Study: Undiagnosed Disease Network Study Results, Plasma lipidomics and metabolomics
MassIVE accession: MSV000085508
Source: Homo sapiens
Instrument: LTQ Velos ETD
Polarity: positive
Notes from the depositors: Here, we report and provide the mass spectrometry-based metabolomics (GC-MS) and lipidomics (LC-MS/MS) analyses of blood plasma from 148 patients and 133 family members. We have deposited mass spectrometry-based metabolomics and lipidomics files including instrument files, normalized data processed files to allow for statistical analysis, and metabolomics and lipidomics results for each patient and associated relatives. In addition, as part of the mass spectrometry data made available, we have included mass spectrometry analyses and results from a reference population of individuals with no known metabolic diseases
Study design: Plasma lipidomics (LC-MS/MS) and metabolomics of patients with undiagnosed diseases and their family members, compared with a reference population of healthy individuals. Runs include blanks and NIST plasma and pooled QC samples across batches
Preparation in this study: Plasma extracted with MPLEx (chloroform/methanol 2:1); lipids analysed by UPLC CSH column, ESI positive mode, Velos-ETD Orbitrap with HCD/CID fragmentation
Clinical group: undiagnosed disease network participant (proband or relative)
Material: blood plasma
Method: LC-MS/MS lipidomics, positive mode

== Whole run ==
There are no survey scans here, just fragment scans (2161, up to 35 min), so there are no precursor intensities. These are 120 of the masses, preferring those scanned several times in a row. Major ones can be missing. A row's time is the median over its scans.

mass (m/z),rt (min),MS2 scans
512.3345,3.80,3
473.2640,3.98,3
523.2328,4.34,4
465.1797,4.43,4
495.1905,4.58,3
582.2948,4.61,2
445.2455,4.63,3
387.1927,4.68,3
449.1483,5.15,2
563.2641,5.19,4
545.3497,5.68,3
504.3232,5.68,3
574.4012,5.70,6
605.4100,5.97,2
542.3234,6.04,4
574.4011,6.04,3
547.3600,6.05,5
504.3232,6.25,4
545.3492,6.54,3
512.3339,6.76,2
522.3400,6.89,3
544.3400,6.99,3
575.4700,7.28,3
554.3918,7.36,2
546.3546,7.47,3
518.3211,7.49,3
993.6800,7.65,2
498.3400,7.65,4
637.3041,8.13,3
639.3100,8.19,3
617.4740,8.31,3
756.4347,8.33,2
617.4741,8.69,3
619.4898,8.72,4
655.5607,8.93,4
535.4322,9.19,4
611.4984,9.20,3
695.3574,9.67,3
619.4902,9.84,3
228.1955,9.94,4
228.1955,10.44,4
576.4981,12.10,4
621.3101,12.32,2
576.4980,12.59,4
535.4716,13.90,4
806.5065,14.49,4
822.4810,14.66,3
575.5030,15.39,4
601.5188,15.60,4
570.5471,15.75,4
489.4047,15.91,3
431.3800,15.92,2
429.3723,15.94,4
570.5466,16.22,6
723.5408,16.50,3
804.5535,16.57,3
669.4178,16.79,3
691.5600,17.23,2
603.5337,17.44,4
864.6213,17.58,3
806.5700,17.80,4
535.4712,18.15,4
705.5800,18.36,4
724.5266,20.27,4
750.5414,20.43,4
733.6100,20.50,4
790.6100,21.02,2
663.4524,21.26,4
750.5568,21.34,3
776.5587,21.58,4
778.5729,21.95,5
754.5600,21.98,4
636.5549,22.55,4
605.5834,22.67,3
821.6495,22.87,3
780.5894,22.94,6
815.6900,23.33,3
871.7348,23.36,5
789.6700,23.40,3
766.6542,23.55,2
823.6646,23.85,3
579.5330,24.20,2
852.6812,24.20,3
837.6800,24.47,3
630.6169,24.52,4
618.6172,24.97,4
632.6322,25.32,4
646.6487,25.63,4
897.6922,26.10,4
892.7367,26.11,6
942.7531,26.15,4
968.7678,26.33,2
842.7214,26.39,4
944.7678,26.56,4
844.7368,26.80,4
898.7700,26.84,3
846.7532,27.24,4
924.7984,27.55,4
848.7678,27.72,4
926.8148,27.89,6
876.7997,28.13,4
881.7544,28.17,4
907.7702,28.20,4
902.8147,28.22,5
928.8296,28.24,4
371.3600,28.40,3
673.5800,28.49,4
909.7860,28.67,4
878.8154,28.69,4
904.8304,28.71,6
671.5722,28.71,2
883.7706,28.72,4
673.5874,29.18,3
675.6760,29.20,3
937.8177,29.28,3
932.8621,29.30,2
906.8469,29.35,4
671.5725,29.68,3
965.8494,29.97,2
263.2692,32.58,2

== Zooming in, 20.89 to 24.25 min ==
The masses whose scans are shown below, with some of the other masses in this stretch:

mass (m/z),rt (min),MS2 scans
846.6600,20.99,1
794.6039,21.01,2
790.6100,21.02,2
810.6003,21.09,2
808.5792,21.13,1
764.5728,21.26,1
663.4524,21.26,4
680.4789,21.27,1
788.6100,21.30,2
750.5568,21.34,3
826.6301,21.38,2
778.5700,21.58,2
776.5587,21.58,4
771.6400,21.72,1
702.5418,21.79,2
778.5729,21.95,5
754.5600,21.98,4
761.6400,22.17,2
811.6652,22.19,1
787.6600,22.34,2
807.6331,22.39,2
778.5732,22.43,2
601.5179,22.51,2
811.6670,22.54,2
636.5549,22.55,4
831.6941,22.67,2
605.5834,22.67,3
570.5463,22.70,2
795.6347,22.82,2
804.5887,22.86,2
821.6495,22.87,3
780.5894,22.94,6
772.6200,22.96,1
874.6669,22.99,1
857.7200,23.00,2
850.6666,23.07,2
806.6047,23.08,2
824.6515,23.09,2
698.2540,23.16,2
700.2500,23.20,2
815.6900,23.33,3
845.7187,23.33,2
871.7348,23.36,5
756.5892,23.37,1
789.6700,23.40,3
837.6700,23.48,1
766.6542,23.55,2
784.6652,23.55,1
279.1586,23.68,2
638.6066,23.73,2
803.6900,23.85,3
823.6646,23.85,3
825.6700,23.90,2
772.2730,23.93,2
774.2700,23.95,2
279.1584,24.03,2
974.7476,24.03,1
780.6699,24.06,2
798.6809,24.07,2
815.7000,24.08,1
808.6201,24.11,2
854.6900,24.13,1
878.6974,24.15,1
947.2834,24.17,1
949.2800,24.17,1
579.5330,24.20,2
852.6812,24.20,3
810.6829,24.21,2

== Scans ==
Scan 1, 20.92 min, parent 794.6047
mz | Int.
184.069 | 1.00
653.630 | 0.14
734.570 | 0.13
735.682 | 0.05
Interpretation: Composition C46H85NO7P+; not identified further.

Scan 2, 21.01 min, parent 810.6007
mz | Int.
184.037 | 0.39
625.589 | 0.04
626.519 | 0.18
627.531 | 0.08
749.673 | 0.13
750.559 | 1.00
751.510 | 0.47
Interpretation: Ion C46H85NO8P+, likely [M+H]+ of C46H84NO8P; structure open. Class: Glycerophospholipids.
Annotated peaks: 184.037 C4H11NO5P+; 625.589 C43H77O2+; 750.559 C44H79O7P+•

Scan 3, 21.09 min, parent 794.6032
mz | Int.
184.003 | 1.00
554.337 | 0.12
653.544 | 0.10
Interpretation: Tentatively the lipid PC O-38:5 (C46H84NO7P, [M+H]+).
Annotated peaks: 554.337 C30H51O7P+•

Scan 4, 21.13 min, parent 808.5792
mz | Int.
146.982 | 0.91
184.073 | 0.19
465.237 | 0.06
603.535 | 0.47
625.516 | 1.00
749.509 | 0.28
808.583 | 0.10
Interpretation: Ion C44H84NNaO8P+, likely [M+Na]+ of C44H84NO8P; structure open. Class: Glycerophospholipids.
Annotated peaks: 146.982 C2H5NaO4P+; 465.237 C23H39NaO6P+; 603.535 C39H71O4+; 749.509 C41H75NaO8P+ (C3H9N lost); 808.583 C44H84NNaO8P+ (precursor)

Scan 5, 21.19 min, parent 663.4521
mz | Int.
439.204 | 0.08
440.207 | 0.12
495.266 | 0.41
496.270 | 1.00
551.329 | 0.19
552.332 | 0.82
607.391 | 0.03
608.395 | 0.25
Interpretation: [M+H]+ of C42H63O4P, probably Tris(2,4-di-tert-butylphenyl)phosphate, CC(C)(C)c1ccc(OP(=O)(Oc2ccc(C(C)(C)C)cc2C(C)(C)C)Oc2ccc(C(C)(C)C)cc2C(C)(C)C)c(C(C)(C)C)c1.

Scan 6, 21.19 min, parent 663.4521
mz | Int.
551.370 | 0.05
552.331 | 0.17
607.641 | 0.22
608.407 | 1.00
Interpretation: Composition C42H64O4P+; not identified further. This scan alone may not settle the call. Much of the strong signal is not assigned to this ion.

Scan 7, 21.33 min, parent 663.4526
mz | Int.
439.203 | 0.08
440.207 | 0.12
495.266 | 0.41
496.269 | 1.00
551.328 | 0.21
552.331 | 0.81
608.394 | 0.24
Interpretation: [M+H]+ of C42H63O4P, probably Tris(2,4-di-tert-butylphenyl)phosphate, CC(C)(C)c1ccc(OP(=O)(Oc2ccc(C(C)(C)C)cc2C(C)(C)C)Oc2ccc(C(C)(C)C)cc2C(C)(C)C)c(C(C)(C)C)c1.

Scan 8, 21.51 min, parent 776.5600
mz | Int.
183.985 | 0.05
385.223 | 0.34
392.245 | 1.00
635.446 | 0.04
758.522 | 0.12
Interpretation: Composition C45H79NO7P+; not identified further. This scan alone may not settle the call.

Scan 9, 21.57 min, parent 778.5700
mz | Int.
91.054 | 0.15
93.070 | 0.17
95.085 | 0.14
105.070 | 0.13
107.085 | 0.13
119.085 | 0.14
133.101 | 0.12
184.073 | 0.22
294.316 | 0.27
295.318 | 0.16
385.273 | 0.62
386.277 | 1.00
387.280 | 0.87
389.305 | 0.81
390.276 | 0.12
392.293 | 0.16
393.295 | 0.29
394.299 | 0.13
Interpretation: Tentative composition C45H81NO7P+. This scan alone may not settle the call.
Annotated peaks: 91.054 C7H7+; 93.070 C7H9+; 95.085 C7H11+; 105.070 C8H9+; 107.085 C8H11+; 119.085 C9H11+; 133.101 C10H13+; 184.073 C5H15NO4P+; 294.316 C20H40N+; 385.273 C25H37O3+; 389.305 C25H41O3+; 390.276 C20H41NO4P+; 392.293 C20H43NO4P+

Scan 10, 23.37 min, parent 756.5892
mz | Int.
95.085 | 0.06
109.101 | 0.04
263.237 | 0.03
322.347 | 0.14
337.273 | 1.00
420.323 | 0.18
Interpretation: Composition C43H83NO7P+; not identified further.
Annotated peaks: 95.085 C7H11+; 322.347 C22H44N+; 337.273 C21H37O3+; 420.323 C22H47NO4P+

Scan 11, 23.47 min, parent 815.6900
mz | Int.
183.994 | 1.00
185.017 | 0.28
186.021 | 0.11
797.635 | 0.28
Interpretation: Tentative composition C47H94N2O6P+. What was isolated is the M+2 isotope of that ion.

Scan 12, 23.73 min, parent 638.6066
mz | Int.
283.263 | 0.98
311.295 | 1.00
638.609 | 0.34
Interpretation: Composition C40H80NO4+; not identified further.
Annotated peaks: 283.263 C18H35O2+; 311.295 C20H39O2+; 638.609 C40H80NO4+ (precursor)

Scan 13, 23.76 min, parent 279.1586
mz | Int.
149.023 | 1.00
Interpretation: Ion C16H23O4+, likely [M+H]+ of C16H22O4; structure open.
Annotated peaks: 149.023 C8H5O3+
Possible structures for C16H22O4 [M+H]+ (probability): Dibutyl phthalate, CCCCOC(=O)c1ccccc1C(=O)OCCCC 0.27; Diisobutyl phthalate, CC(C)COC(=O)c1ccccc1C(=O)OCC(C)C 0.08; Octyl hydrogen phthalate, CCCCCCCCOC(=O)c1ccccc1C(=O)O 0.07; not listed 0.58

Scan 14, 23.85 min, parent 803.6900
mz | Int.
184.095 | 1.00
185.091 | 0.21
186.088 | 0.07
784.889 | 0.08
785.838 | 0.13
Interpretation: Tentative composition C46H94N2O6P+. What was isolated is the M+2 isotope of that ion.

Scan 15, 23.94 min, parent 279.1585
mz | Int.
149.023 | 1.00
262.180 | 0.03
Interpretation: Ion C16H23O4+, likely [M+H]+ of C16H22O4; structure open.
Annotated peaks: 149.023 C8H5O3+
Possible structures for C16H22O4 [M+H]+ (probability): Dibutyl phthalate, CCCCOC(=O)c1ccccc1C(=O)OCCCC 0.27; Diisobutyl phthalate, CC(C)COC(=O)c1ccccc1C(=O)OCC(C)C 0.08; Octyl hydrogen phthalate, CCCCCCCCOC(=O)c1ccccc1C(=O)O 0.07; not listed 0.58

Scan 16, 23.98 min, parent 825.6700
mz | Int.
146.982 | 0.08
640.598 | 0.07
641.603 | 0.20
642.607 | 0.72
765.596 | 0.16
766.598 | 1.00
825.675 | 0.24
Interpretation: Tentatively the lipid SM 41:1;O2 (C46H93N2O6P, [M+Na]+). What was isolated is the M+2 isotope of that ion.

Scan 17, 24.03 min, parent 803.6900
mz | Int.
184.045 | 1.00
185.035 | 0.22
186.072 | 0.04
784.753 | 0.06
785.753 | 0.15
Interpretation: Tentative composition C46H94N2O6P+. What was isolated is the M+2 isotope of that ion.

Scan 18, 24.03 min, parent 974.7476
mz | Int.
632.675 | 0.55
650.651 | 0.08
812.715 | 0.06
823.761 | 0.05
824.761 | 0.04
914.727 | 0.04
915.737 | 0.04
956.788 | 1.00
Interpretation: Tentative composition C54H104NO13+. This scan alone may not settle the call. Much of the strong signal is not assigned to this ion.

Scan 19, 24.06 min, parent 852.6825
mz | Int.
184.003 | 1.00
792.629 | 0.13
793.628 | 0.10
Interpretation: Probably PC O-42:4, C50H94NO7P, as [M+H]+. This scan alone may not settle the call.
Annotated peaks: 792.629 C47H87NO6P+ (C3H8O lost)

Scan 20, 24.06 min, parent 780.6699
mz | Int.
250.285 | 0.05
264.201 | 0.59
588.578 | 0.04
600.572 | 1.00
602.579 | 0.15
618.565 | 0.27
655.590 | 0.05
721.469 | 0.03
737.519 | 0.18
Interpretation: Ion C47H90NO7+, likely [M+H-H2O]+ of C47H91NO8; structure open. This scan alone may not settle the call.
Annotated peaks: 600.572 C40H74NO2+; 602.579 C44H74+•; 618.565 C36H76NO6+

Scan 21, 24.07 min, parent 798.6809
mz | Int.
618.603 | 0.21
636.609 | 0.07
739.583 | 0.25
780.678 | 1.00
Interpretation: Composition C47H92NO8+; not identified further. This scan alone may not settle the call.

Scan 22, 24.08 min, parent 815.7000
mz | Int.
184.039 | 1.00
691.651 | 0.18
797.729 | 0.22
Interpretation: Tentative composition C47H96N2O6P+.

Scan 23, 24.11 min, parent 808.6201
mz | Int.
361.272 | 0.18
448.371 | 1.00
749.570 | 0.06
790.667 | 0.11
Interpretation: Composition C47H87NO7P+; not identified further. Class: Glycerophospholipids. This scan alone may not settle the call.
Annotated peaks: 361.272 C23H37O3+

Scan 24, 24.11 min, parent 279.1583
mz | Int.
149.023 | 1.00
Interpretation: Ion C16H23O4+, likely [M+H]+ of C16H22O4; structure open. Class: Benzene and substituted derivatives.
Annotated peaks: 149.023 C8H5O3+
Possible structures for C16H22O4 [M+H]+ (probability): Diisobutyl phthalate, CC(C)COC(=O)c1ccccc1C(=O)OCC(C)C 0.29; Dibutyl phthalate, CCCCOC(=O)c1ccccc1C(=O)OCCCC 0.08; Octyl hydrogen phthalate, CCCCCCCCOC(=O)c1ccccc1C(=O)O 0.07; not listed 0.56

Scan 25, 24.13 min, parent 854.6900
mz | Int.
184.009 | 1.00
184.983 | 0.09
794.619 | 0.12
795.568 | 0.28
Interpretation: Tentative composition C50H95NO7P+. What was isolated is the M+2 isotope of that ion.

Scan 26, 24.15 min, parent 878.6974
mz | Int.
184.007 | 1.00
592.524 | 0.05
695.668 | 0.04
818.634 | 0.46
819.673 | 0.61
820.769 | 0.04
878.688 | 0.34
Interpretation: Tentative composition C52H97NO7P+. This scan alone may not settle the call.

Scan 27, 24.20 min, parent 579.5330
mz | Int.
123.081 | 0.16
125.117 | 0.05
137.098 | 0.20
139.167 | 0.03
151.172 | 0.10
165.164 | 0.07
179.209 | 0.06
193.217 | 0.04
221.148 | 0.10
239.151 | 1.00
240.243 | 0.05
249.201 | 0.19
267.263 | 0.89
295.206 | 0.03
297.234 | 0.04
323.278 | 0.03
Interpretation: Composition C37H71O4+; not identified further. This scan alone may not settle the call.

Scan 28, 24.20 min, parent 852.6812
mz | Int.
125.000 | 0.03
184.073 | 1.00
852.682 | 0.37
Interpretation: Ion C50H95NO7P+, likely [M+H]+ of C50H94NO7P; structure open. Class: Glycerophospholipids.
Annotated peaks: 184.073 C5H15NO4P+; 852.682 C50H95NO7P+ (precursor)

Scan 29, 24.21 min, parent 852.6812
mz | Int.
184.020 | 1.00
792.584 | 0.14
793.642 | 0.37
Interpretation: Composition C50H95NO7P+; not identified further. This scan alone may not settle the call.

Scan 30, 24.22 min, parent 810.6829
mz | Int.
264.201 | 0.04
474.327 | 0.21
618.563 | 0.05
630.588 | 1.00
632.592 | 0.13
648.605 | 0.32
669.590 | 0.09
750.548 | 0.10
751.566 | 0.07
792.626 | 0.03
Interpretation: Composition C48H92NO8+; not identified further. This scan alone may not settle the call.

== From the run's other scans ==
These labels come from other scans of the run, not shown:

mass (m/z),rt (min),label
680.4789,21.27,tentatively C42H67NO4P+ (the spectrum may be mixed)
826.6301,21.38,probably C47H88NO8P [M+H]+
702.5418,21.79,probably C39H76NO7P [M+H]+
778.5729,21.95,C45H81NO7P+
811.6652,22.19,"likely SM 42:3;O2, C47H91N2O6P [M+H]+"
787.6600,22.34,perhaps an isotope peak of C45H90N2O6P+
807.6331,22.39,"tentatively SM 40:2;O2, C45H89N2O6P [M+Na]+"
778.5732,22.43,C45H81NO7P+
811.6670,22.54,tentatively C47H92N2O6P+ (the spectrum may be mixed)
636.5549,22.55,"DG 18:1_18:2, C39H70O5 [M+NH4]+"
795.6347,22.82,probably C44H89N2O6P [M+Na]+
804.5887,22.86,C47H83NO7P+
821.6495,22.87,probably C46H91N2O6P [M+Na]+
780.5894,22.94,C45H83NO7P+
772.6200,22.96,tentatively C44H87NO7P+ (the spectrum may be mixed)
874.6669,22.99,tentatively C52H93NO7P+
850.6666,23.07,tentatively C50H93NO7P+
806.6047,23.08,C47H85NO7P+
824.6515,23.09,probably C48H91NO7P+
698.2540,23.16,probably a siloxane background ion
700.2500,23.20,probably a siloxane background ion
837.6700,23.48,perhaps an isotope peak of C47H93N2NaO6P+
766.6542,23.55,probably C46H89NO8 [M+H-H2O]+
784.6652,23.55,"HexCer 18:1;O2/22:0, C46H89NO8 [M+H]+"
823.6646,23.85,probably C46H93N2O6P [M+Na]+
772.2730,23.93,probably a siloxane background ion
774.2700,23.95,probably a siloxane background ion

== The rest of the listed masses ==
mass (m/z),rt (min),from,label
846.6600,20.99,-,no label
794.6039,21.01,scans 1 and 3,"tentatively PC O-38:5, C46H84NO7P [M+H]+"
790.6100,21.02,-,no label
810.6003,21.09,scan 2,probably C46H84NO8P [M+H]+
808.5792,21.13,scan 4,probably C44H84NO8P [M+Na]+
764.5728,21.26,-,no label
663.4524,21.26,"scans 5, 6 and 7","likely Tris(2,4-di-tert-butylphenyl)phosphate, C42H63O4P [M+H]+, usually a lab contaminant"
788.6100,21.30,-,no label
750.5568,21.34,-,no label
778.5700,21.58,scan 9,tentatively C45H81NO7P+
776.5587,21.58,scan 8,probably C45H79NO7P+
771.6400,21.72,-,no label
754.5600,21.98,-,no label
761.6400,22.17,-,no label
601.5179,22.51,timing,probably [M+H-H2O]+ of the molecule that gives 636.5549 (DG 18:1_18:2)
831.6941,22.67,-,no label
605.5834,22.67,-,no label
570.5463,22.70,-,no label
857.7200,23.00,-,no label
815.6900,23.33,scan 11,perhaps an isotope peak of C47H94N2O6P+
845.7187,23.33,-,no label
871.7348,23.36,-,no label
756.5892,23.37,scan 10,C43H83NO7P+
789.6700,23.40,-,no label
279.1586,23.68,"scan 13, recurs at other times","probably C16H22O4 [M+H]+ (perhaps background, or a peak's tail)"
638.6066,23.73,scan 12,C40H80NO4+
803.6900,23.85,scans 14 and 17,perhaps an isotope peak of C46H94N2O6P+
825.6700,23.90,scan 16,perhaps an isotope peak of C46H93N2NaO6P+
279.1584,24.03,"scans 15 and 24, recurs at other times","probably C16H22O4 [M+H]+ (perhaps background, or a peak's tail)"
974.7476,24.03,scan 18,tentatively C54H104NO13+ (the spectrum may be mixed)
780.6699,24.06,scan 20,probably C47H91NO8 [M+H-H2O]+
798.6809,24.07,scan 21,probably C47H92NO8+
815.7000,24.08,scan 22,tentatively C47H96N2O6P+
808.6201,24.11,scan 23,probably C47H87NO7P+
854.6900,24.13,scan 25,perhaps an isotope peak of C50H95NO7P+
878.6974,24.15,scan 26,tentatively C52H97NO7P+
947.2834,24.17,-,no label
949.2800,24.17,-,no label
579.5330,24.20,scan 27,probably C37H71O4+
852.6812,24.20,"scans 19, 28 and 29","likely PC O-42:4, C50H94NO7P [M+H]+"
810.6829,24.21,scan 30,probably C48H92NO8+

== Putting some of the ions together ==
- At 22.55 min, 2 masses probably come from one molecule, DG 18:1_18:2 (C39H70O5): 636.5549 [M+NH4]+ and 601.5179 [M+H-H2O]+.